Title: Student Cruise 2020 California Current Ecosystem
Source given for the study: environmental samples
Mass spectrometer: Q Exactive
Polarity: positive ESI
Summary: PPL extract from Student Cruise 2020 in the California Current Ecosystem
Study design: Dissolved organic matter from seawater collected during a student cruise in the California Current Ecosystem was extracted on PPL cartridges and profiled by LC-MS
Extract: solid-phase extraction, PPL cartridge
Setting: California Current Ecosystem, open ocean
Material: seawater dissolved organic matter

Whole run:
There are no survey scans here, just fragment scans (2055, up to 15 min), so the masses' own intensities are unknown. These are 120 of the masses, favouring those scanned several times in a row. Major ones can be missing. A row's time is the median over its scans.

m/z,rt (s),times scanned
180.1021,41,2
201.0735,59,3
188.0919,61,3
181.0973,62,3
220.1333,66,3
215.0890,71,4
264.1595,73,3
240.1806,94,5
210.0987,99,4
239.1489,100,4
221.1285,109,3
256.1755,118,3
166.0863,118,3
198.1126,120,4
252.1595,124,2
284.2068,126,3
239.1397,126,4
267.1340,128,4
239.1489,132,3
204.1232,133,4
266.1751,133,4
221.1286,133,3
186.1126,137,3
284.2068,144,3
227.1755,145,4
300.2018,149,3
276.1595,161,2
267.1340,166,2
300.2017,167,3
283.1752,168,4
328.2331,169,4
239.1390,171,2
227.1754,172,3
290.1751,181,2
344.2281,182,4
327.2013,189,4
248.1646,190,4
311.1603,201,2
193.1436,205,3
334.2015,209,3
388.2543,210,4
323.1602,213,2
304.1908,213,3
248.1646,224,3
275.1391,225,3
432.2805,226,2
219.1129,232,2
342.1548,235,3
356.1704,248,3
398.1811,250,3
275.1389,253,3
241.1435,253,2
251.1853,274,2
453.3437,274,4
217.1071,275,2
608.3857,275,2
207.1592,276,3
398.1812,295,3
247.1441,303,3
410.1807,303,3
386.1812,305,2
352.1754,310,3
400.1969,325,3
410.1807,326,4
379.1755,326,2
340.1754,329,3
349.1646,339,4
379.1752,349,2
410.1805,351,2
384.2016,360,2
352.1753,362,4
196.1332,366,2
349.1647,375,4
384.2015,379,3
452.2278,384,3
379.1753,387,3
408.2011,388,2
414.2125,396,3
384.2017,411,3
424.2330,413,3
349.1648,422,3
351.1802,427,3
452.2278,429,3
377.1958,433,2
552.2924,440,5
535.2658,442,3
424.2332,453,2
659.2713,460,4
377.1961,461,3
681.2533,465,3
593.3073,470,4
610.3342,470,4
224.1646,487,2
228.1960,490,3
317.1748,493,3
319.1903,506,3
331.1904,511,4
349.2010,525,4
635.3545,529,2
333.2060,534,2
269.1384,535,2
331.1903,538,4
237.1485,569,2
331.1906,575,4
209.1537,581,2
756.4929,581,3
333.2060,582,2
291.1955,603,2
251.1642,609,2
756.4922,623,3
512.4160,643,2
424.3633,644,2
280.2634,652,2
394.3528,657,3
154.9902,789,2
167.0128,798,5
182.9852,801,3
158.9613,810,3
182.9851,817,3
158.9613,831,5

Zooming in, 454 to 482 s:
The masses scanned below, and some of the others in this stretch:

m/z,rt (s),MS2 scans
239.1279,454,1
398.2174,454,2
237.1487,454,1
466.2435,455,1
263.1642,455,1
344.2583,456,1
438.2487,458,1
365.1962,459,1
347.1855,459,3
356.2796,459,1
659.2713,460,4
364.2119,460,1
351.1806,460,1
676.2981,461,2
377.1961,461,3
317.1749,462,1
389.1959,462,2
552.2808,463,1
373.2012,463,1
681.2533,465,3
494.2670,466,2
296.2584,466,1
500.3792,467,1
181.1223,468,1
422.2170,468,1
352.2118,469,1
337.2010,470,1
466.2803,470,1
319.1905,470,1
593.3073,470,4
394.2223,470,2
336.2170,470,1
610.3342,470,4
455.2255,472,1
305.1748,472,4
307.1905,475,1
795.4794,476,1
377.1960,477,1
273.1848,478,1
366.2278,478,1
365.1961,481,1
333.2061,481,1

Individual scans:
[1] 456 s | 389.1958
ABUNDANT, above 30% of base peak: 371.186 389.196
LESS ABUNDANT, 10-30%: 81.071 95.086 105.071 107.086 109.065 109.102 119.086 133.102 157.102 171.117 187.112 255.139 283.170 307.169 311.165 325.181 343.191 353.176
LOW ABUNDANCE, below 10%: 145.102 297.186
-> The ion is C22H29O6+.
Assigned peaks: 81.071 C6H9+; 95.086 C7H11+; 105.071 C8H9+; 107.086 C8H11+; 109.065 C7H9O+; 109.102 C8H13+; 119.086 C9H11+; 157.102 C12H13+; 171.117 C13H15+; 187.112 C13H15O+; 255.139 C17H19O2+; 283.170 C19H23O2+; 297.186 C20H25O2+ (loss of C2H4O4); 307.169 C21H23O2+; 311.165 C20H23O3+ (loss of C2H6O3); 325.181 C21H25O3+ (loss of CH2O2 + H2O); 343.191 C21H27O4+ (loss of CH2O2); 353.176 C22H25O4+ (loss of 2 H2O); 371.186 C22H27O5+ (loss of H2O); 389.196 C22H29O6+ precursor

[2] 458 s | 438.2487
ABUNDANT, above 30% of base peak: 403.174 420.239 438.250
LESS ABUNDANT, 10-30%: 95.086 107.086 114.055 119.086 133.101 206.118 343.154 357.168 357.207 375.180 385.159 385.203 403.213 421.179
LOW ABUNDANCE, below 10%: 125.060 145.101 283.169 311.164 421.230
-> The ion is C23H36NO7+.
Assigned peaks: 95.086 C7H11+; 107.086 C8H11+; 119.086 C9H11+; 125.060 C7H9O2+; 206.118 C12H16NO2+; 311.164 C20H23O3+; 343.154 C20H23O5+; 357.207 C22H29O4+; 385.203 C23H29O5+ (loss of 2 H2O + NH3); 403.213 C23H31O6+ (loss of H2O + NH3); 420.239 C23H34NO6+ (loss of H2O); 438.250 C23H36NO7+ precursor

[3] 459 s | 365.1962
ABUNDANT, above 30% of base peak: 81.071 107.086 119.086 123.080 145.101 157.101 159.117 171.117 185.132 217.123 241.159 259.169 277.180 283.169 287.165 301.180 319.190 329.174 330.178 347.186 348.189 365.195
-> Ion C20H29O6+, likely [M+H]+ of C20H28O6; structure open.
Assigned peaks: 81.071 C6H9+; 107.086 C8H11+; 119.086 C9H11+; 157.101 C12H13+; 171.117 C13H15+; 185.132 C14H17+; 217.123 C14H17O2+; 241.159 C17H21O+; 277.180 C17H25O3+ (loss of C3H4O3); 283.169 C19H23O2+; 287.165 C18H23O3+ (loss of C2H6O3); 301.180 C19H25O3+ (loss of CH2O2 + H2O); 347.186 C20H27O5+ (loss of H2O); 365.195 C20H29O6+ precursor

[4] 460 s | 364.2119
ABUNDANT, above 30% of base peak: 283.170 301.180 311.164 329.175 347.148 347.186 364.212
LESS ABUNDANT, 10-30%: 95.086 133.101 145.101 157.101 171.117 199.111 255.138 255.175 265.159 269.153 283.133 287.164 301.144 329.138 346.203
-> The ion is C20H30NO5+.
Assigned peaks: 95.086 C7H11+; 157.101 C12H13+; 171.117 C13H15+; 255.138 C17H19O2+; 255.175 C18H23O+; 265.159 C19H21O+; 283.133 C18H19O3+; 283.170 C19H23O2+; 287.164 C18H23O3+ (loss of C2H7NO2); 301.144 C18H21O4+; 301.180 C19H25O3+ (loss of CH5NO2); 311.164 C20H23O3+ (loss of 2 H2O + NH3); 329.175 C20H25O4+ (loss of H2O + NH3); 346.203 C20H28NO4+ (loss of H2O); 347.186 C20H27O5+ (loss of NH3); 364.212 C20H30NO5+ precursor

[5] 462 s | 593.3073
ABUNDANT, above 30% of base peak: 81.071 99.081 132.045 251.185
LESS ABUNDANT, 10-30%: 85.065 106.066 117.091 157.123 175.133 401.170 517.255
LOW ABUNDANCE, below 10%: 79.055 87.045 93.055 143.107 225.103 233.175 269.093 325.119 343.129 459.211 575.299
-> Ion C30H45N2O10+, likely [M+H]+ of C30H44N2O10; structure open.
Assigned peaks: 79.055 C6H7+; 81.071 C6H9+; 85.065 C5H9O+; 87.045 C4H7O2+; 93.055 C3H9O3+; 99.081 C6H11O+; 106.066 C7H8N+; 117.091 C6H13O2+; 132.045 C8H6NO+; 143.107 C8H15O2+; 157.123 C9H17O2+; 175.133 C9H19O3+; 225.103 C14H13N2O+; 233.175 C12H25O4+; 251.185 C12H27O5+; 269.093 C15H13N2O3+; 325.119 C18H17N2O4+; 343.129 C18H19N2O5+; 401.170 C18H27NO9+•; 517.255 C27H37N2O8+ (loss of C3H8O2); 575.299 C30H43N2O9+ (loss of H2O)

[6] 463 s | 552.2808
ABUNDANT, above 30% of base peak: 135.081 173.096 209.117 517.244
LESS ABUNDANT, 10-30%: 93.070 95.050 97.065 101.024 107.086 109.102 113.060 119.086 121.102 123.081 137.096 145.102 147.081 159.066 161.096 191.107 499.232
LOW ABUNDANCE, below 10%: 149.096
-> Ion C28H42NO10+, likely [M+NH4]+ of C28H38O10; structure open.
Assigned peaks: 93.070 C7H9+; 95.050 C6H7O+; 97.065 C6H9O+; 101.024 C4H5O3+; 107.086 C8H11+; 109.102 C8H13+; 113.060 C6H9O2+; 119.086 C9H11+; 135.081 C9H11O+; 137.096 C9H13O+; 147.081 C10H11O+; 149.096 C10H13O+; 159.066 C7H11O4+; 161.096 C11H13O+; 173.096 C12H13O+; 191.107 C12H15O2+; 209.117 C12H17O3+; 517.244 C28H37O9+ (loss of H2O + NH3)

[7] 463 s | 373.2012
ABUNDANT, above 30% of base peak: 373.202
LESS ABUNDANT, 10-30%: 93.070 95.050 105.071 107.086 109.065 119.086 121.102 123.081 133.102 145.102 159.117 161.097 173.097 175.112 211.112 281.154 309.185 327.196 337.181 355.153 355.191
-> The ion is C22H29O5+.
Assigned peaks: 93.070 C7H9+; 95.050 C6H7O+; 105.071 C8H9+; 107.086 C8H11+; 109.065 C7H9O+; 119.086 C9H11+; 161.097 C11H13O+; 173.097 C12H13O+; 175.112 C12H15O+; 211.112 C15H15O+; 281.154 C19H21O2+ (loss of C3H8O3); 327.196 C21H27O3+ (loss of CH2O2); 337.181 C22H25O3+ (loss of 2 H2O); 355.191 C22H27O4+ (loss of H2O); 373.202 C22H29O5+ precursor

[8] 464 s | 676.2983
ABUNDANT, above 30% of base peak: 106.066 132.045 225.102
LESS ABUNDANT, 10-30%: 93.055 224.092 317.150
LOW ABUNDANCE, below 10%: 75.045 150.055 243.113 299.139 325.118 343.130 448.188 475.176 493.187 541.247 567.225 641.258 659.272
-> Ion C35H42N5O9+, likely [M+NH4]+ of C35H38N4O9; structure open.
Assigned peaks: 75.045 C3H7O2+; 93.055 C3H9O3+; 106.066 C7H8N+; 132.045 C8H6NO+; 150.055 C8H8NO2+; 224.092 C11H14NO4+; 225.102 C14H13N2O+; 317.150 C17H21N2O4+; 567.225 C32H31N4O6+
Possible structures for C35H38N4O9 [M+NH4]+ (probability): 20% O=C(Nc1ccc(Cc2ccc(NC(=O)OCC(O)CO)cc2)cc1)Nc1ccc(Cc2ccc(NC(=O)OCC(O)CO)cc2)cc1 (in silico); 80% other

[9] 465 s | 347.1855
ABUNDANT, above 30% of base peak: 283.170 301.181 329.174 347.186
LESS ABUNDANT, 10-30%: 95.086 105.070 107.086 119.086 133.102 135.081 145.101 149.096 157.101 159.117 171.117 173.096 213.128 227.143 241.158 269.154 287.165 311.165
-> The ion is C20H27O5+.
Assigned peaks: 95.086 C7H11+; 105.070 C8H9+; 107.086 C8H11+; 119.086 C9H11+; 135.081 C9H11O+; 149.096 C10H13O+; 157.101 C12H13+; 171.117 C13H15+; 173.096 C12H13O+; 213.128 C15H17O+; 227.143 C16H19O+; 269.154 C18H21O2+ (loss of C2H6O3); 283.170 C19H23O2+ (loss of CH2O2 + H2O); 287.165 C18H23O3+ (loss of C2H4O2); 301.181 C19H25O3+ (loss of CH2O2); 311.165 C20H23O3+ (loss of 2 H2O); 347.186 C20H27O5+ precursor

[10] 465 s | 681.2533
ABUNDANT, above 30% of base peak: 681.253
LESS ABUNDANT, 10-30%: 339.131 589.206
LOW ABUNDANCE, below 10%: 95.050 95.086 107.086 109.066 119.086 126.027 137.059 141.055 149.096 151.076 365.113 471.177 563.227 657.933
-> Appears at about the same time as scan 8, and the two masses fit one molecule, C35H38N4O9, as [M+NH4]+ there and [M+Na]+ here. So this ion is probably C35H38N4NaO9+.
Assigned peaks: 95.050 C6H7O+; 95.086 C7H11+; 107.086 C8H11+; 109.066 C7H9O+; 119.086 C9H11+; 141.055 C7H9O3+; 149.096 C10H13O+; 151.076 C9H11O2+; 339.131 C14H19N4O6+; 365.113 C18H18N2NaO5+; 471.177 C24H27N2O8+; 589.206 C32H30N4NaO6+ (loss of C3H8O3); 681.253 C35H38N4NaO9+ precursor

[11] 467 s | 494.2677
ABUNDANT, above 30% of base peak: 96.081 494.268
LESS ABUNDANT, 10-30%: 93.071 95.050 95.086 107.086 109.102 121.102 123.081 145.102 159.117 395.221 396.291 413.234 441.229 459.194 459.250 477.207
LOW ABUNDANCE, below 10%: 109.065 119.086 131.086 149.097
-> Neutral losses: H3PO4 to 396.291. Small ions: 149.097 C10H13O+, 131.086 C10H11+, 119.086 C9H11+, 109.102 C8H13+, 109.065 C7H9O+, 107.086 C8H11+, 96.081 C6H10N+, 95.086 C7H11+, 95.050 C6H7O+, 93.071 C7H9+.

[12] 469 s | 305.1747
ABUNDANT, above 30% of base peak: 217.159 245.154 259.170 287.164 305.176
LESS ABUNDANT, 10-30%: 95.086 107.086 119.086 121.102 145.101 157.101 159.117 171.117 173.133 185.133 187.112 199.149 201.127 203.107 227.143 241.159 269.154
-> The ion is C18H25O4+.
Assigned peaks: 95.086 C7H11+; 107.086 C8H11+; 119.086 C9H11+; 157.101 C12H13+; 171.117 C13H15+; 173.133 C13H17+; 185.133 C14H17+; 187.112 C13H15O+; 199.149 C15H19+; 201.127 C14H17O+; 203.107 C13H15O2+; 217.159 C15H21O+ (loss of C3H4O3); 241.159 C17H21O+ (loss of CH2O2 + H2O); 245.154 C16H21O2+ (loss of C2H4O2); 259.170 C17H23O2+ (loss of CH2O2); 269.154 C18H21O2+ (loss of 2 H2O); 305.176 C18H25O4+ precursor

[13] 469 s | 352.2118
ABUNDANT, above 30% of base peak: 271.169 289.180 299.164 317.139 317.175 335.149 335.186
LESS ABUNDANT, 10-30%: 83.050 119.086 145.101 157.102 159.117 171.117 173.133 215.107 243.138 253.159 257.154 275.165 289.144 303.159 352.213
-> Ion C19H30NO5+, likely [M+NH4]+ of C19H26O5; structure open.
Assigned peaks: 83.050 C5H7O+; 119.086 C9H11+; 157.102 C12H13+; 171.117 C13H15+; 173.133 C13H17+; 243.138 C16H19O2+; 253.159 C18H21O+; 257.154 C17H21O2+; 271.169 C18H23O2+; 275.165 C17H23O3+ (loss of C2H7NO2); 289.144 C17H21O4+; 289.180 C18H25O3+ (loss of CH5NO2); 299.164 C19H23O3+ (loss of 2 H2O + NH3); 303.159 C18H23O4+; 317.175 C19H25O4+ (loss of H2O + NH3); 335.186 C19H27O5+ (loss of NH3); 352.213 C19H30NO5+ precursor

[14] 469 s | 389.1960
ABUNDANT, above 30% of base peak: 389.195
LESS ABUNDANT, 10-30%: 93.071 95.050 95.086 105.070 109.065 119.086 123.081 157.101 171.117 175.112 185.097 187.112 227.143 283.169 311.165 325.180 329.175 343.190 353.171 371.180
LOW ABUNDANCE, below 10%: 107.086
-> Ion C22H29O6+, likely [M+H]+ of C22H28O6; structure open.
Assigned peaks: 93.071 C7H9+; 95.050 C6H7O+; 95.086 C7H11+; 105.070 C8H9+; 107.086 C8H11+; 109.065 C7H9O+; 119.086 C9H11+; 157.101 C12H13+; 171.117 C13H15+; 175.112 C12H15O+; 185.097 C13H13O+; 187.112 C13H15O+; 227.143 C16H19O+; 283.169 C19H23O2+; 311.165 C20H23O3+ (loss of C2H6O3); 325.180 C21H25O3+ (loss of CH2O2 + H2O); 329.175 C20H25O4+ (loss of C2H4O2); 389.195 C22H29O6+ precursor
Possible structures for C22H28O6 [M+H]+ (probability): 22% Quassin, COC1=CC(C)C2CC3OC(=O)CC4C(C)=C(OC)C(=O)C(C2(C)C1=O)C34C; 7% COC1=CC(C)C2CC3OC(=O)C=C4C(C)C5OCOC5C(C43C)C2(C)C1=O; 5% CC12CCC(=O)C=C1CCC1C2=CCC2(C)C1CC(O)C2(O)C(=O)COC=O; 3% COC(=O)C1CC(C)C(=O)C2C1(C)CCC1C(=O)OC(c3ccoc3)CC12C; 63% other

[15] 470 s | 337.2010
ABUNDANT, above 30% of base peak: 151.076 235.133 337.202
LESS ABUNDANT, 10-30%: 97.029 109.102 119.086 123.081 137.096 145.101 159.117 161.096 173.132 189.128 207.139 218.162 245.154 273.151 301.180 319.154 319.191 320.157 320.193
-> The ion is C19H29O5+.
Assigned peaks: 97.029 C5H5O2+; 109.102 C8H13+; 119.086 C9H11+; 137.096 C9H13O+; 151.076 C9H11O2+; 161.096 C11H13O+; 173.132 C13H17+; 189.128 C13H17O+; 207.139 C13H19O2+; 235.133 C14H19O3+; 245.154 C16H21O2+ (loss of C3H8O3); 301.180 C19H25O3+ (loss of 2 H2O); 319.191 C19H27O4+ (loss of H2O); 337.202 C19H29O5+ precursor

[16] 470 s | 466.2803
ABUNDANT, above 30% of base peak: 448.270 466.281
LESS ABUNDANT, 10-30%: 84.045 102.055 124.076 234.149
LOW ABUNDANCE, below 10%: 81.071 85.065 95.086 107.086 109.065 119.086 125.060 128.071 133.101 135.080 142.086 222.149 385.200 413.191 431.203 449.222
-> The ion is C25H40NO7+.
Assigned peaks: 84.045 C4H6NO+; 102.055 C4H8NO2+; 124.076 C7H10NO+; 125.060 C7H9O2+; 142.086 C7H12NO2+; 222.149 C13H20NO2+; 234.149 C14H20NO2+; 448.270 C25H38NO6+ (loss of H2O); 466.281 C25H40NO7+ precursor

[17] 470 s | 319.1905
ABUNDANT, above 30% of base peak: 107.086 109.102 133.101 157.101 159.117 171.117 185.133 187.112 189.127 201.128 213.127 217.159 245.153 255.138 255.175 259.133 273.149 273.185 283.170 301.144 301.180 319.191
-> The ion is C19H27O4+.
Assigned peaks: 107.086 C8H11+; 109.102 C8H13+; 157.101 C12H13+; 171.117 C13H15+; 185.133 C14H17+; 187.112 C13H15O+; 189.127 C13H17O+; 201.128 C14H17O+; 213.127 C15H17O+; 217.159 C15H21O+; 255.138 C17H19O2+; 255.175 C18H23O+ (loss of CH2O2 + H2O); 259.133 C16H19O3+ (loss of C3H8O); 273.149 C17H21O3+ (loss of C2H6O); 273.185 C18H25O2+ (loss of CH2O2); 283.170 C19H23O2+ (loss of 2 H2O); 301.180 C19H25O3+ (loss of H2O); 319.191 C19H27O4+ precursor

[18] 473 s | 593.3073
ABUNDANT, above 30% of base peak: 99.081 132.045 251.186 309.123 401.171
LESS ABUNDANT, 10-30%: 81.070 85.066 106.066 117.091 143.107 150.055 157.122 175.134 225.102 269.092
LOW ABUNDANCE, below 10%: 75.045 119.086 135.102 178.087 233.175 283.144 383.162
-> Ion C30H45N2O10+, likely [M+H]+ of C30H44N2O10; structure open.
Assigned peaks: 75.045 C3H7O2+; 81.070 C6H9+; 85.066 C5H9O+; 99.081 C6H11O+; 106.066 C7H8N+; 117.091 C6H13O2+; 119.086 C9H11+; 132.045 C8H6NO+; 135.102 C6H15O3+; 143.107 C8H15O2+; 150.055 C8H8NO2+; 157.122 C9H17O2+; 175.134 C9H19O3+; 178.087 C10H12NO2+; 225.102 C14H13N2O+; 233.175 C12H25O4+; 251.186 C12H27O5+; 283.144 C17H19N2O2+; 309.123 C18H17N2O3+; 401.171 C21H25N2O6+

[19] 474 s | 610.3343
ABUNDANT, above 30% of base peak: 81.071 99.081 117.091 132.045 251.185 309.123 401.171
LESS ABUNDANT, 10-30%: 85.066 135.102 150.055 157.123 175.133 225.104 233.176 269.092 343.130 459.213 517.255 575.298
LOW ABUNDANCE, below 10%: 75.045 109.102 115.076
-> Comes out with scan 5, and the two masses fit one molecule, C30H44N2O10, as [M+H]+ there and [M+NH4]+ here. The ion is then C30H48N3O10+.
Assigned peaks: 75.045 C3H7O2+; 81.071 C6H9+; 85.066 C5H9O+; 99.081 C6H11O+; 109.102 C8H13+; 115.076 C6H11O2+; 117.091 C6H13O2+; 132.045 C8H6NO+; 135.102 C6H15O3+; 150.055 C8H8NO2+; 157.123 C9H17O2+; 175.133 C9H19O3+; 233.176 C12H25O4+; 251.185 C12H27O5+; 269.092 C15H13N2O3+; 517.255 C27H37N2O8+; 575.298 C30H43N2O9+ (loss of H2O + NH3)

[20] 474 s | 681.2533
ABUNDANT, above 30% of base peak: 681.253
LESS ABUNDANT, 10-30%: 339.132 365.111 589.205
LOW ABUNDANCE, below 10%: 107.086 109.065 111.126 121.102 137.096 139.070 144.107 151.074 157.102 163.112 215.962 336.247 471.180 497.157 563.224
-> Comes out with scan 8, and together they fit one molecule, C35H38N4O9, as [M+NH4]+ there and [M+Na]+ here. The ion is then C35H38N4NaO9+.
Assigned peaks: 589.205 C29H32N3NaO9+•; 681.253 C35H38N4NaO9+ precursor

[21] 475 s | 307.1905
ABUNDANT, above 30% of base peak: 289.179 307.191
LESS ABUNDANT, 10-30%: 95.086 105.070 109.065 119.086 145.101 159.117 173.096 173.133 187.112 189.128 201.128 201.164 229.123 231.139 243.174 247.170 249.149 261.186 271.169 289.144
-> The ion is C18H27O4+.
Assigned peaks: 95.086 C7H11+; 105.070 C8H9+; 109.065 C7H9O+; 119.086 C9H11+; 173.096 C12H13O+; 173.133 C13H17+; 187.112 C13H15O+; 189.128 C13H17O+; 201.128 C14H17O+; 201.164 C15H21+; 229.123 C15H17O2+; 231.139 C15H19O2+ (loss of C3H8O2); 243.174 C17H23O+ (loss of CH2O2 + H2O); 247.170 C16H23O2+ (loss of C2H4O2); 249.149 C15H21O3+ (loss of C3H6O); 261.186 C17H25O2+ (loss of CH2O2); 307.191 C18H27O4+ precursor

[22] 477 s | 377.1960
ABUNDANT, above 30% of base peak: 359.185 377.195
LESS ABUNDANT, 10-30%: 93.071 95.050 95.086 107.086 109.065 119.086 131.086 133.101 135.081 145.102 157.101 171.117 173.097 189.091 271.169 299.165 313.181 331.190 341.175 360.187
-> Ion C21H29O6+, likely [M+H]+ of C21H28O6; structure open.
Assigned peaks: 93.071 C7H9+; 95.050 C6H7O+; 95.086 C7H11+; 107.086 C8H11+; 109.065 C7H9O+; 119.086 C9H11+; 131.086 C10H11+; 135.081 C9H11O+; 157.101 C12H13+; 171.117 C13H15+; 173.097 C12H13O+; 189.091 C12H13O2+; 299.165 C19H23O3+ (loss of C2H6O3); 313.181 C20H25O3+ (loss of CH2O2 + H2O); 341.175 C21H25O4+ (loss of 2 H2O); 377.195 C21H29O6+ precursor

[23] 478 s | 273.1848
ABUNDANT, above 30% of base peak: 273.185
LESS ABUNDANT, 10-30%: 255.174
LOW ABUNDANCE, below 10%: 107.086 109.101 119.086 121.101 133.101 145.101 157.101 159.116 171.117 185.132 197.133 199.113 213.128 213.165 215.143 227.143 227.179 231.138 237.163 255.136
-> The ion is C18H25O2+.
Assigned peaks: 107.086 C8H11+; 109.101 C8H13+; 119.086 C9H11+; 157.101 C12H13+; 171.117 C13H15+; 185.132 C14H17+ (loss of C4H8O2); 197.133 C15H17+ (loss of C3H8O2); 199.113 C14H15O+ (loss of C4H10O); 213.128 C15H17O+ (loss of C3H8O); 213.165 C16H21+ (loss of C2H4O2); 215.143 C15H19O+ (loss of C3H6O); 227.143 C16H19O+ (loss of C2H6O); 227.179 C17H23+ (loss of CH2O2); 231.138 C15H19O2+ (loss of C3H6); 255.174 C18H23O+ (loss of H2O); 273.185 C18H25O2+ precursor

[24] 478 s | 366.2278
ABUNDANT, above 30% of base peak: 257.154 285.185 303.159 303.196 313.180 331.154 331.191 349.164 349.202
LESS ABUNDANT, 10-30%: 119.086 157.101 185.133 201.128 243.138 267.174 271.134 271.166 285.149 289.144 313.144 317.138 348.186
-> Ion C20H32NO5+, likely [M+NH4]+ of C20H28O5; structure open.
Assigned peaks: 119.086 C9H11+; 157.101 C12H13+; 185.133 C14H17+; 201.128 C14H17O+; 257.154 C17H21O2+; 267.174 C19H23O+; 271.134 C17H19O3+; 285.149 C18H21O3+; 285.185 C19H25O2+; 289.144 C17H21O4+; 303.159 C18H23O4+; 303.196 C19H27O3+ (loss of CH5NO2); 313.180 C20H25O3+ (loss of 2 H2O + NH3); 331.191 C20H27O4+ (loss of H2O + NH3); 349.202 C20H29O5+ (loss of NH3)

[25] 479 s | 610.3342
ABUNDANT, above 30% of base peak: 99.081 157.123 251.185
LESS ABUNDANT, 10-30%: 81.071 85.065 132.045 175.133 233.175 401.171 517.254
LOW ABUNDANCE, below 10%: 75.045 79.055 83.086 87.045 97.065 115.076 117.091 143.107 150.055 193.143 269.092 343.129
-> This mass peaks at the same time as that of scan 5, and together they fit one molecule, C30H44N2O10, as [M+H]+ there and [M+NH4]+ here. The ion is then C30H48N3O10+.
Assigned peaks: 75.045 C3H7O2+; 81.071 C6H9+; 83.086 C6H11+; 85.065 C5H9O+; 87.045 C4H7O2+; 99.081 C6H11O+; 117.091 C6H13O2+; 132.045 C8H6NO+; 143.107 C8H15O2+; 150.055 C8H8NO2+; 157.123 C9H17O2+; 175.133 C9H19O3+; 193.143 C9H21O4+; 233.175 C12H25O4+; 251.185 C12H27O5+; 269.092 C15H13N2O3+; 517.254 C27H37N2O8+

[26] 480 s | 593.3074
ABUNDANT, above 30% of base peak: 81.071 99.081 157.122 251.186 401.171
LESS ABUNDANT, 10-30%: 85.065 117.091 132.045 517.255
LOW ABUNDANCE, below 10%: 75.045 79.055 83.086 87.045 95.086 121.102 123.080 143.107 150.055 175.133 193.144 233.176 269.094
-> Ion C30H45N2O10+, likely [M+H]+ of C30H44N2O10; structure open.
Assigned peaks: 75.045 C3H7O2+; 79.055 C6H7+; 81.071 C6H9+; 83.086 C6H11+; 85.065 C5H9O+; 87.045 C4H7O2+; 95.086 C7H11+; 99.081 C6H11O+; 117.091 C6H13O2+; 132.045 C8H6NO+; 143.107 C8H15O2+; 150.055 C8H8NO2+; 157.122 C9H17O2+; 175.133 C9H19O3+; 193.144 C9H21O4+; 233.176 C12H25O4+; 251.186 C12H27O5+; 401.171 C21H25N2O6+; 517.255 C27H37N2O8+ (loss of C3H8O2)

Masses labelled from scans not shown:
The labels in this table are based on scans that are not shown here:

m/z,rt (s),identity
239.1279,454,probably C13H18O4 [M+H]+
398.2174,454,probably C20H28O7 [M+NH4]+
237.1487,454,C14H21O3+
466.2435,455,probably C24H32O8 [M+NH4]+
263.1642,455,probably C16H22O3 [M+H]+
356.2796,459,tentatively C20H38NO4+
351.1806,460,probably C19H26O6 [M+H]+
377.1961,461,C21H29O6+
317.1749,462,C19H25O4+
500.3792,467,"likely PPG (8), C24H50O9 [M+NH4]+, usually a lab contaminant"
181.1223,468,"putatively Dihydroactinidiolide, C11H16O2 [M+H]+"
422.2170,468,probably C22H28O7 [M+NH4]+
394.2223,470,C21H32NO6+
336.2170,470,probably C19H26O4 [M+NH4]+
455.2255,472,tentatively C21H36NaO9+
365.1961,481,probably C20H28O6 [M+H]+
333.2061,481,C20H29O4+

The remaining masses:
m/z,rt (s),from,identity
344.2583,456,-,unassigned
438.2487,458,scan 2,C23H36NO7+
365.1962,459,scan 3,probably C20H28O6 [M+H]+
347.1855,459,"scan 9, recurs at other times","C20H27O5+ (perhaps background, or a peak's tail)"
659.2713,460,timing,probably [M+H]+ of the molecule that gives 676.2981 (C35H38N4O9)
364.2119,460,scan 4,C20H30NO5+
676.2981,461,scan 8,probably C35H38N4O9 [M+NH4]+
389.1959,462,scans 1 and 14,probably C22H28O6 [M+H]+
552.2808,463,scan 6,probably C28H38O10 [M+NH4]+
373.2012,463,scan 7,C22H29O5+
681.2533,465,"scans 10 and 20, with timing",probably [M+Na]+ of the molecule that gives 676.2981 (C35H38N4O9)
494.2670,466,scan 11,unassigned
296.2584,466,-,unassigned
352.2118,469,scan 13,probably C19H26O5 [M+NH4]+
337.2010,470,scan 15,C19H29O5+
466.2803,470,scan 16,C25H40NO7+
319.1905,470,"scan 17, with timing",probably [M+H]+ of the molecule that gives 336.2170 (C19H26O4)
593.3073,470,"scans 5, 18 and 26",probably C30H44N2O10 [M+H]+
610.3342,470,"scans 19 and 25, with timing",probably [M+NH4]+ of the molecule that gives 593.3073 (C30H44N2O10)
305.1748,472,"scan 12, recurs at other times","C18H25O4+ (perhaps background, or a peak's tail)"
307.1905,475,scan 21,C18H27O4+
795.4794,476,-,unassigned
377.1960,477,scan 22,probably C21H28O6 [M+H]+
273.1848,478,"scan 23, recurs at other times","C18H25O2+ (perhaps background, or a peak's tail)"
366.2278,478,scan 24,probably C20H28O5 [M+NH4]+

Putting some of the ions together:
- At 461 s, 3 masses probably come from one molecule, C35H38N4O9: 676.2981 [M+NH4]+, 659.2713 [M+H]+ and 681.2533 [M+Na]+.
- At 470 s, 2 masses probably come from one molecule, C30H44N2O10: 593.3073 [M+H]+ and 610.3342 [M+NH4]+.
- At 470 s, 2 masses probably come from one molecule, C19H26O4: 336.2170 [M+NH4]+ and 319.1905 [M+H]+.